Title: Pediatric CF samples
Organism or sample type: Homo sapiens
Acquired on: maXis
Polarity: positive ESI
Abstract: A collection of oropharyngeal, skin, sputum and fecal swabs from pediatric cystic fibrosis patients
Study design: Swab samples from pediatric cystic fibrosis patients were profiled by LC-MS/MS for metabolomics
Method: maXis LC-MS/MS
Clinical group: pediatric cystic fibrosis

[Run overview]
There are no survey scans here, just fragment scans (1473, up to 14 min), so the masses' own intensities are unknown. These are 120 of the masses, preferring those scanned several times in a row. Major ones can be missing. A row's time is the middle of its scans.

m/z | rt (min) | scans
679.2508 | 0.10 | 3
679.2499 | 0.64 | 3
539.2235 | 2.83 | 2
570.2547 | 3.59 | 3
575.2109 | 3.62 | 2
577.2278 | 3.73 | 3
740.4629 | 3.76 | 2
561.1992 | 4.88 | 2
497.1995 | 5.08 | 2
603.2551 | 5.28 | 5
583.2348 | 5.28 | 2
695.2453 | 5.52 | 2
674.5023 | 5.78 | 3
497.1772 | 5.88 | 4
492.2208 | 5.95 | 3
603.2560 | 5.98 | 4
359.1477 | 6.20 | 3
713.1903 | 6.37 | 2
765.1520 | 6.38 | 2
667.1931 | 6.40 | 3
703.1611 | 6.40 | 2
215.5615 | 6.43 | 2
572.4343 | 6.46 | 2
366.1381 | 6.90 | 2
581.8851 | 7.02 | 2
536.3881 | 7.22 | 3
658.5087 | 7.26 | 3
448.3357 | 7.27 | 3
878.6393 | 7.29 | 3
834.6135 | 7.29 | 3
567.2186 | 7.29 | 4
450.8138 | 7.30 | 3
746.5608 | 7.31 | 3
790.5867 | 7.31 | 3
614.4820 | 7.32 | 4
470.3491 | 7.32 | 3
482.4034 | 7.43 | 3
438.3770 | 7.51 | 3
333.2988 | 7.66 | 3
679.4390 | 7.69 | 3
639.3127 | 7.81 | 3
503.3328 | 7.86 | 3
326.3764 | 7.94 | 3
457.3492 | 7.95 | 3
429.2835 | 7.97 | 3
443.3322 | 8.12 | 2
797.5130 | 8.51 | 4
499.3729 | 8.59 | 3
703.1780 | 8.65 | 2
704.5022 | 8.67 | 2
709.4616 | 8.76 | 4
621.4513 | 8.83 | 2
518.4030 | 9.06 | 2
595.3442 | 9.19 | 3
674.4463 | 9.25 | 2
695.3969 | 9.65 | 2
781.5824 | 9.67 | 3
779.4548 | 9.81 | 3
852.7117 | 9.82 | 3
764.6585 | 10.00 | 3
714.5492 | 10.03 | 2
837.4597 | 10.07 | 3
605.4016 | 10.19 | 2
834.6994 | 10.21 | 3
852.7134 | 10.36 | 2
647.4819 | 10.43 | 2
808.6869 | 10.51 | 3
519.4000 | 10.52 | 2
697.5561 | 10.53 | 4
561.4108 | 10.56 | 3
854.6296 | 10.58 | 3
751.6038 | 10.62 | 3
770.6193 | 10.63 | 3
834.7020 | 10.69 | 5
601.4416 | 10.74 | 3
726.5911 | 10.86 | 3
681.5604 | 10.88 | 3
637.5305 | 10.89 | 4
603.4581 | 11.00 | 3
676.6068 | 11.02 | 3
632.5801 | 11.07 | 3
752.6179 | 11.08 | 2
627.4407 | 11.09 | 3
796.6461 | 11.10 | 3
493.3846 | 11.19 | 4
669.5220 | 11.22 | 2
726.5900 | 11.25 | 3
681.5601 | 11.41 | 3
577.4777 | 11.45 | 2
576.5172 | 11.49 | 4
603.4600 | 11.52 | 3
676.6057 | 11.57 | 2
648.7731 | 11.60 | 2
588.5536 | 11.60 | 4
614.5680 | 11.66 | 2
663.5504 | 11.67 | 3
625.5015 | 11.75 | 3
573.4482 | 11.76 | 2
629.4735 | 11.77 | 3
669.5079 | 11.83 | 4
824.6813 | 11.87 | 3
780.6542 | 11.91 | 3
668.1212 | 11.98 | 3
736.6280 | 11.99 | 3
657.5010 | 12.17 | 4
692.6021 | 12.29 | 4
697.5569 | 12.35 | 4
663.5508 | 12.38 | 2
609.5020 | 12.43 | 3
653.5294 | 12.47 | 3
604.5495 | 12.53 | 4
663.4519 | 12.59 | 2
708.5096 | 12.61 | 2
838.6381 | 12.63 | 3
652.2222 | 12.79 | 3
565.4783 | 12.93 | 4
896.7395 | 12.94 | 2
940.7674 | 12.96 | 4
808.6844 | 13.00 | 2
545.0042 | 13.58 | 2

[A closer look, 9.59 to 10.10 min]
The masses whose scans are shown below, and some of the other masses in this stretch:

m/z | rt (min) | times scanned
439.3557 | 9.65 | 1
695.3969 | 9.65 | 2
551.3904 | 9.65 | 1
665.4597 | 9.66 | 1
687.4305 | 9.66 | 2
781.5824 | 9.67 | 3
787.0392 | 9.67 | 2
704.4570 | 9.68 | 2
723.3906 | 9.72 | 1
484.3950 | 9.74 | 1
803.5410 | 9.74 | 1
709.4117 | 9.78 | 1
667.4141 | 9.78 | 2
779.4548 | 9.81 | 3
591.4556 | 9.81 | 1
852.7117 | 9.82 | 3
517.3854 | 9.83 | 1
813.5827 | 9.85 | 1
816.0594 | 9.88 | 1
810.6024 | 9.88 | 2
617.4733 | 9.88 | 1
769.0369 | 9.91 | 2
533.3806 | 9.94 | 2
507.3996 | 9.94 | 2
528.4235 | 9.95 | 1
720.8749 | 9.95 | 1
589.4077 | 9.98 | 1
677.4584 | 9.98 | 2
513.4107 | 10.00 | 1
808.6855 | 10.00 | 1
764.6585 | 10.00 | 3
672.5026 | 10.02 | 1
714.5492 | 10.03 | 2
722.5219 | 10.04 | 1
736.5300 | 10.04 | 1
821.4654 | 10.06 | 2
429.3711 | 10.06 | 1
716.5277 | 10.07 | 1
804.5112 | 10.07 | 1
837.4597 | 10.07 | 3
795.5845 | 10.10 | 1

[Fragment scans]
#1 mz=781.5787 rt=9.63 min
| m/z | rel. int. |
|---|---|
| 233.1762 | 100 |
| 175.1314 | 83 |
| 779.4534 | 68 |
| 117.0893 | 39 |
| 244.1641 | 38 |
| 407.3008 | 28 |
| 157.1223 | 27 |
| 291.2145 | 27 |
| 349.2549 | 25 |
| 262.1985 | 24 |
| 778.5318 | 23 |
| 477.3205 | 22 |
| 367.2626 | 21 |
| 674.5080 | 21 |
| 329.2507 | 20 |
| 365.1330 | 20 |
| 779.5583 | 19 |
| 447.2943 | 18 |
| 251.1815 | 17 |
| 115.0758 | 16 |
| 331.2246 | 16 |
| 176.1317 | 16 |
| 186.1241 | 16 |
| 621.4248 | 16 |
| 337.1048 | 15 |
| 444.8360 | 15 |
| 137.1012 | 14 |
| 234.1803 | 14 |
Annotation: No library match. No confident formula. Low-mass fragments fit 157.1223 C9H17O2+, 115.0758 C6H11O2+.

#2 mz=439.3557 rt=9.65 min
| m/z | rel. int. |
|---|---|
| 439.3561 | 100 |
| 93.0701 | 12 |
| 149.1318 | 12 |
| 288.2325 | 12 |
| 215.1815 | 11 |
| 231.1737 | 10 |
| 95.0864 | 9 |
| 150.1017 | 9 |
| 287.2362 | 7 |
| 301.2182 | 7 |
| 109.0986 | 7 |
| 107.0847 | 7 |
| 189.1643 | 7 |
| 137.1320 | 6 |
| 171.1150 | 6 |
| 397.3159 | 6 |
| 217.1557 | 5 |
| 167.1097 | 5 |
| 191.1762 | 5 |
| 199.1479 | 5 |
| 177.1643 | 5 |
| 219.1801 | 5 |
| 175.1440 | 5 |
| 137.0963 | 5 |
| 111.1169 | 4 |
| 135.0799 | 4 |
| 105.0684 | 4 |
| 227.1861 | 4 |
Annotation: Composition C30H47O2+; not identified further.

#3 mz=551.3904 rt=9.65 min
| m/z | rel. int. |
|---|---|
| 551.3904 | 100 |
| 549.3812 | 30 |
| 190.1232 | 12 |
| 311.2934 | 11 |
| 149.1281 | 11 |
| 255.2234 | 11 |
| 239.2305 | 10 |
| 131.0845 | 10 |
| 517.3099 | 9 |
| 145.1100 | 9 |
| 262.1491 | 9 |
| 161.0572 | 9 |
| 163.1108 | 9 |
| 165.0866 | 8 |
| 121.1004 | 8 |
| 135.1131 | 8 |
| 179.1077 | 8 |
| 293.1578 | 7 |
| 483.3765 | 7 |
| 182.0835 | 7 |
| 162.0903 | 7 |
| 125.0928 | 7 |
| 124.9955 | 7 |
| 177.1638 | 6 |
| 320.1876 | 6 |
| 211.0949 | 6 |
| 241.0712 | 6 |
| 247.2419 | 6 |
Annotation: Best ion formula, uncertain: C30H56NaO7+. A better scan would help confirm this.

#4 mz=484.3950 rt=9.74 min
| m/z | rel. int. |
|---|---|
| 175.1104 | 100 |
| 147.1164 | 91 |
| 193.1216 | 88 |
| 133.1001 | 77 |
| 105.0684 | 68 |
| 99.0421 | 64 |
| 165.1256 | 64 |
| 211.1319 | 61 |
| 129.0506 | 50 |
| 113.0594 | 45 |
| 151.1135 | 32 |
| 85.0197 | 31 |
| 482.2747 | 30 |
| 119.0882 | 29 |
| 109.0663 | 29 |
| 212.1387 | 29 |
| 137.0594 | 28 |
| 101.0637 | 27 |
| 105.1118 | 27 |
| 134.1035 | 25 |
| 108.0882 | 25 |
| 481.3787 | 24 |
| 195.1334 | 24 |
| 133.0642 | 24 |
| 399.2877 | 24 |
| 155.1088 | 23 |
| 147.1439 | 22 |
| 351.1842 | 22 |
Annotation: Best ion formula, uncertain: C28H54NO5+. A better scan would help confirm this.

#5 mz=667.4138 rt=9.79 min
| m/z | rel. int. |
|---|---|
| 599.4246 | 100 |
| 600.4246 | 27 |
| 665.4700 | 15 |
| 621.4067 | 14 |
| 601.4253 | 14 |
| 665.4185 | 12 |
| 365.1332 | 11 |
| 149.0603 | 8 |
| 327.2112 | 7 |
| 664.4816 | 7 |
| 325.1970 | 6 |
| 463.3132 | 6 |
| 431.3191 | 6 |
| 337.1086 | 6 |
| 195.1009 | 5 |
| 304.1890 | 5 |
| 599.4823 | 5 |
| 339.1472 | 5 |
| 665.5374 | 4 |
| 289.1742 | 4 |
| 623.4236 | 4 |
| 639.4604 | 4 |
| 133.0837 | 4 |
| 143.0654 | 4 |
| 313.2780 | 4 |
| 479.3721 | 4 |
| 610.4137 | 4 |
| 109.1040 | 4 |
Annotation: Best ion formula, uncertain: C38H60NaO8+. A better scan would help confirm this. Confidence 0.75.
Peaks: 623.4236: C37H60NaO6+ | 479.3721: C29H51O5+ | 327.2112: C25H27+ | 325.1970: C16H30NaO5+ | 195.1009: C11H15O3+ | 149.0603: C9H9O2+

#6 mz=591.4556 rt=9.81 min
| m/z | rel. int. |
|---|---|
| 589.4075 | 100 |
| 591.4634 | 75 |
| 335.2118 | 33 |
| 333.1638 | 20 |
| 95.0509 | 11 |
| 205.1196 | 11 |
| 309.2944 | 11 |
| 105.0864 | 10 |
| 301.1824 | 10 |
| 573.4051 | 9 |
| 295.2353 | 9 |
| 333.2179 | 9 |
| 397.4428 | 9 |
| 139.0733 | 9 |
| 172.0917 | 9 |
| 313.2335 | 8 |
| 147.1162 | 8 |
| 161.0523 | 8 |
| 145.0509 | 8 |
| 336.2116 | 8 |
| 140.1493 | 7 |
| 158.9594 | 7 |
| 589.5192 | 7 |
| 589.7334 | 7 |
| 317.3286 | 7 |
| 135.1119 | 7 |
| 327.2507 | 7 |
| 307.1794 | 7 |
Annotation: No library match. No confident formula. Low-mass fragments fit 147.1162 C11H15+, 135.1119 C5H15N2O2+.

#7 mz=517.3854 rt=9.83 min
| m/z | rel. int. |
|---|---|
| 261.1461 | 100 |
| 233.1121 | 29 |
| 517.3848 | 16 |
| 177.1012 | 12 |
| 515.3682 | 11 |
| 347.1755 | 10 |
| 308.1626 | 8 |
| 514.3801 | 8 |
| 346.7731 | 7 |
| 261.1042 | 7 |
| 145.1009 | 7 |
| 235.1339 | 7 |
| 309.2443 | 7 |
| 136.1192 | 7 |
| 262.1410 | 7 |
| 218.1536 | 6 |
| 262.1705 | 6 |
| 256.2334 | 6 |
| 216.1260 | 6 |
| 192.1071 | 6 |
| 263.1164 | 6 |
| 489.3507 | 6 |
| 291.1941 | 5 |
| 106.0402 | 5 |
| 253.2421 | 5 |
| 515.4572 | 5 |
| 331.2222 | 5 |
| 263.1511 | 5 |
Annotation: Likely formula C30H54O5 ([M+Na]+, ion C30H54NaO5+). A better scan would help confirm this. Confidence 0.92.
Peaks: 517.3848: C30H54NaO5+ (precursor) | 331.2222: C19H32NaO3+ | 291.1941: C18H27O3+ | 261.1461: C14H22NaO3+ | 145.1009: C11H13+

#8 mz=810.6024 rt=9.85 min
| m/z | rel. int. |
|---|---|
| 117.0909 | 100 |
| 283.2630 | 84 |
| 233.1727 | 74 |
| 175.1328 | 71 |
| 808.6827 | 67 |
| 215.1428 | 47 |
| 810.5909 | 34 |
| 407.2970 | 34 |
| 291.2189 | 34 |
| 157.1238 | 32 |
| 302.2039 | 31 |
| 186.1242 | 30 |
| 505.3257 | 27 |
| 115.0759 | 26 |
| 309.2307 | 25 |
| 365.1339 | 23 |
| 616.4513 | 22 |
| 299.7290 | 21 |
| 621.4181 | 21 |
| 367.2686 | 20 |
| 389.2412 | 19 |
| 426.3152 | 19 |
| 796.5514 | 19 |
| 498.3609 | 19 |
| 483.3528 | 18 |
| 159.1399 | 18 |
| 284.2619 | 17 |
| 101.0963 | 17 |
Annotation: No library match. No confident formula. Low-mass fragments fit 117.0909 C6H13O2+, 101.0963 C6H13O+.

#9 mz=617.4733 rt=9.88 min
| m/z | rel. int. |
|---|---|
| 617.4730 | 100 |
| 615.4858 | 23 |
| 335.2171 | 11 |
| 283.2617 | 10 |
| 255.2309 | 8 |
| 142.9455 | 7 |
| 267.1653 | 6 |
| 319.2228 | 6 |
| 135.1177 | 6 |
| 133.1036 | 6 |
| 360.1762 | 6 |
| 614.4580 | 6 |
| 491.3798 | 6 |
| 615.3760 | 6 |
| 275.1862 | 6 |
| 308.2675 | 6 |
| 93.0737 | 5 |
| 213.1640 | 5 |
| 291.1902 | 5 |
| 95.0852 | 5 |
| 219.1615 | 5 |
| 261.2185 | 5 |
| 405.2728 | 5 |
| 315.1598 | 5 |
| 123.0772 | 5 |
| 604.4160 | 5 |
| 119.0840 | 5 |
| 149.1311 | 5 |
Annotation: Best ion formula, uncertain: C36H66NaO6+. A better scan would help confirm this.

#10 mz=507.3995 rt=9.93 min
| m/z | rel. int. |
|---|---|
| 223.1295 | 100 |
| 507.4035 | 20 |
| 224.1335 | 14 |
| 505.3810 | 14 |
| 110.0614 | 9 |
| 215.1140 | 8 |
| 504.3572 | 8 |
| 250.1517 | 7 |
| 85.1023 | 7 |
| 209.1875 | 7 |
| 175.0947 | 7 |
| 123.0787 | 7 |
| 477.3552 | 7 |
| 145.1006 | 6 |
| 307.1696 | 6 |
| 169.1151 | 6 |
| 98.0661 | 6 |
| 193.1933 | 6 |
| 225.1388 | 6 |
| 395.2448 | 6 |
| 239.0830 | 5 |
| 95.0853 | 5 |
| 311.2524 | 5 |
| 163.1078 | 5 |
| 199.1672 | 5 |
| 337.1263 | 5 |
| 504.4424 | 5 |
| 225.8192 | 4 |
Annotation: Likely formula C29H56O5 ([M+Na]+, ion C29H56NaO5+). A better scan would help confirm this. Confidence 0.78.
Peaks: 507.4035: C29H56NaO5+ (precursor) | 477.3552: C27H50NaO5+ | 223.1295: C11H20NaO3+ | 209.1875: C12H26NaO+ | 145.1006: C11H13+ | 95.0853: C7H11+

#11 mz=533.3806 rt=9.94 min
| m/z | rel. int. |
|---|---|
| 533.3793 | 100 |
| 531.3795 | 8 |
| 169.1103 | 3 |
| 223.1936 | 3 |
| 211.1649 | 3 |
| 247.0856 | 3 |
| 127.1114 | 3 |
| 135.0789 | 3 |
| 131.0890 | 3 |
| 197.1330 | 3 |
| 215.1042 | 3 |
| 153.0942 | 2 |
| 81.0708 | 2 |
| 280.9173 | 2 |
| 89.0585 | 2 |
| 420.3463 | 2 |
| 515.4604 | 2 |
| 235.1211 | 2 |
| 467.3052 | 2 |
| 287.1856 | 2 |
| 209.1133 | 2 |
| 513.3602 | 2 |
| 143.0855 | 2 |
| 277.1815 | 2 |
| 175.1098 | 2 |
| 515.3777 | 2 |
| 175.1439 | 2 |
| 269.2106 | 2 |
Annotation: Best ion formula, uncertain: C30H54NaO6+. A better scan would help confirm this.

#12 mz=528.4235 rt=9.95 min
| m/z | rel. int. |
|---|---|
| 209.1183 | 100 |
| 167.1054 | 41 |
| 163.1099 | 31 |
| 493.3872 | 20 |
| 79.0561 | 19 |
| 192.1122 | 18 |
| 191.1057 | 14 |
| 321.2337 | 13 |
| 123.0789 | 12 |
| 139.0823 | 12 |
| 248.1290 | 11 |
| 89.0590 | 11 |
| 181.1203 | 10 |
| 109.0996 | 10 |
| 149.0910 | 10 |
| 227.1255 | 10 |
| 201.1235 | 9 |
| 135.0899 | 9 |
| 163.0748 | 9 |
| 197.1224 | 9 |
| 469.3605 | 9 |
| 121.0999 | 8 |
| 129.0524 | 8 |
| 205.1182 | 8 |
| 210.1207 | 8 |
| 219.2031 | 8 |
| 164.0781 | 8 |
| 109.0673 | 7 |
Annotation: Best ion formula, uncertain: C30H58NO6+. A better scan would help confirm this. Confidence 0.80.
Peaks: 493.3872: C30H53O5+ | 209.1183: C15H15N+• | 191.1057: C12H15O2+ | 167.1054: C10H15O2+ | 163.0748: C10H11O2+ | 121.0999: C9H13+

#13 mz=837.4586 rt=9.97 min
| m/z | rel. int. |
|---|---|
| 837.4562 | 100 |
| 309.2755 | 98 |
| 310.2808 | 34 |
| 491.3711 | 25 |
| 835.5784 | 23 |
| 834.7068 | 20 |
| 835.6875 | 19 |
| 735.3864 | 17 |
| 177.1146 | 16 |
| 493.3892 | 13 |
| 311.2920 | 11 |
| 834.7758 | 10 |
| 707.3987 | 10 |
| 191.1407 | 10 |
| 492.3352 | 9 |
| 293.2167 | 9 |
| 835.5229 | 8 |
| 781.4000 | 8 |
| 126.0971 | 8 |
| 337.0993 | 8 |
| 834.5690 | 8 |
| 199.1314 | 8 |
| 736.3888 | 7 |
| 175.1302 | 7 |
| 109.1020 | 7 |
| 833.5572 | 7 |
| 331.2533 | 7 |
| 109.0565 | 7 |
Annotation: Best ion formula, uncertain: C42H70NaO15+. Confidence 0.61.
Peaks: 837.4562: C42H70NaO15+ (precursor) | 493.3892: C30H53O5+ | 311.2920: C20H39O2+ | 309.2755: C18H38NaO2+ | 199.1314: C11H19O3+ | 191.1407: C11H20NaO+

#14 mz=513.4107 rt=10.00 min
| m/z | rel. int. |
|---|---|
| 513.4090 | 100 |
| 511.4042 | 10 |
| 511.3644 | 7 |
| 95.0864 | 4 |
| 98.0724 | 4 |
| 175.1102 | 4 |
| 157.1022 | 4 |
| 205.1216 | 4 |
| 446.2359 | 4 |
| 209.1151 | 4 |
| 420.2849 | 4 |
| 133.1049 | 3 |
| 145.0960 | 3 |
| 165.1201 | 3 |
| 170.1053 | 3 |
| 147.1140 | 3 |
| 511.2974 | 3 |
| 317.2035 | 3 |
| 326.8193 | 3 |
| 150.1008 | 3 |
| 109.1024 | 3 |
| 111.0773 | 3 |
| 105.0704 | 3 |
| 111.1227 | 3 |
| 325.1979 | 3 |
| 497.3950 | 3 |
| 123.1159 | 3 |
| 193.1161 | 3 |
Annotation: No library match. No confident formula. Low-mass fragments fit 145.0960 C6H13N2O2+, 123.1159 C9H15+, 105.0704 C8H9+.

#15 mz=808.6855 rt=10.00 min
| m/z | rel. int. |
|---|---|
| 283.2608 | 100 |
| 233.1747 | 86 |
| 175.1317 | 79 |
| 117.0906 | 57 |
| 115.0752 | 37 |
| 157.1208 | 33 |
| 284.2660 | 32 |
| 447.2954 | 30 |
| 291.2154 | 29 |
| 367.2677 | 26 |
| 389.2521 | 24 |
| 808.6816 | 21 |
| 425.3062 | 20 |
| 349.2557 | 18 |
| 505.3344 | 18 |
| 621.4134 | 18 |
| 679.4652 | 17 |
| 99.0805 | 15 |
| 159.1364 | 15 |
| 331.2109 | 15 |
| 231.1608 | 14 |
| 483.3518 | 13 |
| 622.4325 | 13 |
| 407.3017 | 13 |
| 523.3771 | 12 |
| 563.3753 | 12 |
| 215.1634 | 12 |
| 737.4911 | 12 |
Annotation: Best ion formula, uncertain: C45H94NO10+. A better scan would help confirm this. Confidence 0.79.
Peaks: 808.6816: C45H94NO10+ (precursor) | 483.3518: C24H51O9+ | 407.3017: C24H41NO4+• | 389.2521: C20H37O7+ | 367.2677: C18H39O7+ | 349.2557: C18H37O6+ | 331.2109: C17H31O6+ | 291.2154: C15H31O5+ | 233.1747: C12H25O4+ | 231.1608: C15H21NO+• | 215.1634: C12H23O3+ | 175.1317: C9H19O3+ | 117.0906: C6H13O2+ | 115.0752: C6H11O2+ | 99.0805: C6H11O+

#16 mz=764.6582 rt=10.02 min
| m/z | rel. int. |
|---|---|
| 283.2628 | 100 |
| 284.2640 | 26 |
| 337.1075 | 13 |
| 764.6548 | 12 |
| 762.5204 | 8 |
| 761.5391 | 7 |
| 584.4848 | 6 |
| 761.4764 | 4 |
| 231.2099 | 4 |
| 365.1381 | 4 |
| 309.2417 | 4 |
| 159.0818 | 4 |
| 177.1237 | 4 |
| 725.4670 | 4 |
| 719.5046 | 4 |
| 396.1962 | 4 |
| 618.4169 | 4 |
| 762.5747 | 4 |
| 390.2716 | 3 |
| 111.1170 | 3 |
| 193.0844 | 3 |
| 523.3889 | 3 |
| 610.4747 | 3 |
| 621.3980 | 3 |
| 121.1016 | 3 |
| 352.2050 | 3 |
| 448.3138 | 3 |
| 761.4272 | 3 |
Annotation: Best ion formula, uncertain: C43H90NO9+. A better scan would help confirm this. Confidence 0.72.
Chance of each structure for C43H86O9 [M+NH4]+: 0.34 CCCCCCCCCCCCCCCC(=O)OCCOCCOCCOCCOCCOCCOCCOCCCCCCCCCCCCC | 0.66 none of these
Peaks: 764.6548: C43H90NO9+ (precursor) | 283.2628: C18H35O2+ | 231.2099: C17H27+

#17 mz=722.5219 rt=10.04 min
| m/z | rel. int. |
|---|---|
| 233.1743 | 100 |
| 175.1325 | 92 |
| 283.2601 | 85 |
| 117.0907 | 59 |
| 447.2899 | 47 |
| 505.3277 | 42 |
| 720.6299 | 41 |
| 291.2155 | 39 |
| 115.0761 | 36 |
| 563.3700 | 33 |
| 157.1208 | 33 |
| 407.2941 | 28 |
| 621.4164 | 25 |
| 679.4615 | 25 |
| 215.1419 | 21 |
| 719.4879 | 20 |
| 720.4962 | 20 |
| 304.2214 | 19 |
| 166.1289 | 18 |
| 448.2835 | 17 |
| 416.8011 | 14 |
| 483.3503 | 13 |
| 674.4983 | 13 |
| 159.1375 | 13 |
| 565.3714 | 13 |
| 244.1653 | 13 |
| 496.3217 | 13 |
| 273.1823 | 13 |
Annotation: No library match. No confident formula. Low-mass fragments fit 159.1375 C9H19O2+, 117.0907 C6H13O2+.

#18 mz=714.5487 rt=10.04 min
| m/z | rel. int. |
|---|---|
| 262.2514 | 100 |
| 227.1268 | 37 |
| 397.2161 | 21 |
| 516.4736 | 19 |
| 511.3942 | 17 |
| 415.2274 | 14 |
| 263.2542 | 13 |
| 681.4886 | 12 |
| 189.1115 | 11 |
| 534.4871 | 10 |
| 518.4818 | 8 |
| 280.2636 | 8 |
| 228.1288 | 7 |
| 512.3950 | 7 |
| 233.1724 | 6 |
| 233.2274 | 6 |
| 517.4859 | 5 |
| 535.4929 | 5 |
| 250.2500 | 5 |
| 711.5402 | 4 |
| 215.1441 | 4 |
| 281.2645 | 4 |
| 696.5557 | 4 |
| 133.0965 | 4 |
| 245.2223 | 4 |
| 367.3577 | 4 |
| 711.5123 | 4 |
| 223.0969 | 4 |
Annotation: Tentatively the lipid HexCer 34:2;O3 (C40H75NO9, [M+H]+). Confidence 0.62.
Peaks: 534.4871: C34H64NO3+ | 280.2636: C18H34NO+ | 262.2514: C18H32N+ | 227.1268: C12H19O4+ | 189.1115: C9H17O4+

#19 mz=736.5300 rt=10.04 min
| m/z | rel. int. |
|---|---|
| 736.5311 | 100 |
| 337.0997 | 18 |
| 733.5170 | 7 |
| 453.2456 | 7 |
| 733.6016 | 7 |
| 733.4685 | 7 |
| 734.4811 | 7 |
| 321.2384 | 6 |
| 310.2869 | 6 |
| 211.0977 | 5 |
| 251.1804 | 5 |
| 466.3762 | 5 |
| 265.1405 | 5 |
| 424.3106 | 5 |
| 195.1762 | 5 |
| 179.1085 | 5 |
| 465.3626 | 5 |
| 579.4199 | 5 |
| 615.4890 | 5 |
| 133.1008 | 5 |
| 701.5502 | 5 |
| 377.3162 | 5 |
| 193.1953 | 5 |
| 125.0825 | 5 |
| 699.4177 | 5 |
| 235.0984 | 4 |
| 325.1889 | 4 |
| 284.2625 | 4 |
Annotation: Appears at about the same time as scan 18, and together they fit one molecule, C40H75NO9, as [M+H]+ there and [M+Na]+ here. So this ion is probably C40H75NNaO9+.

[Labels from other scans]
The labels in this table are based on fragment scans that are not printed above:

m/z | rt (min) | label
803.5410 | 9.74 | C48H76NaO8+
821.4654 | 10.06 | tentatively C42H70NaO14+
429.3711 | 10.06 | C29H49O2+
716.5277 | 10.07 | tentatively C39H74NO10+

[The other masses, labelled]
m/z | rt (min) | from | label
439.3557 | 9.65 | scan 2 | probably C30H47O2+
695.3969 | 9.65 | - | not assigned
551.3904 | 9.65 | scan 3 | tentatively C30H56NaO7+
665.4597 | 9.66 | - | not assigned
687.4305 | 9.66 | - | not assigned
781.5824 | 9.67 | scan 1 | not assigned
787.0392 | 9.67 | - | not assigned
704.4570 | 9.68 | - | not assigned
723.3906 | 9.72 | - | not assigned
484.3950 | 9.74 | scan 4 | tentatively C28H54NO5+
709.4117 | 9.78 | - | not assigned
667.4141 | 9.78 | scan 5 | tentatively C38H60NaO8+
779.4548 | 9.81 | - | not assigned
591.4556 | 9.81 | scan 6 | not assigned
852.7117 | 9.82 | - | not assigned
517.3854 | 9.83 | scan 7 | probably C30H54O5 [M+Na]+
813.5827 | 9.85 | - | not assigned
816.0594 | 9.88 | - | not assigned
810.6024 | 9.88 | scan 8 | not assigned
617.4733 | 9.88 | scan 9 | tentatively C36H66NaO6+
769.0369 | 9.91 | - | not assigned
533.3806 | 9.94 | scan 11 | tentatively C30H54NaO6+
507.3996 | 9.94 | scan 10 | probably C29H56O5 [M+Na]+
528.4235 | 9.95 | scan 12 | tentatively C30H58NO6+
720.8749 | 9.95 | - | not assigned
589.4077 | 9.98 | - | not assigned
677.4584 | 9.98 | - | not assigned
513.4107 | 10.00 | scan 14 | not assigned
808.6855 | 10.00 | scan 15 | tentatively C45H94NO10+
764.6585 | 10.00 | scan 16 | tentatively C43H90NO9+
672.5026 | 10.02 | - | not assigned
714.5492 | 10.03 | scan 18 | tentatively HexCer 34:2;O3, C40H75NO9 [M+H]+
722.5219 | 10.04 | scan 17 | not assigned
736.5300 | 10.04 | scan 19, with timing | probably [M+Na]+ of the molecule that gives 714.5492 (tentatively HexCer 34:2;O3)
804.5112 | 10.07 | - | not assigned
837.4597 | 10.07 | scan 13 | tentatively C42H70NaO15+
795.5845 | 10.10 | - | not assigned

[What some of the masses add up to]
- At 10.03 min, 2 masses probably come from one molecule, tentatively HexCer 34:2;O3 (C40H75NO9): 714.5492 [M+H]+ and 736.5300 [M+Na]+.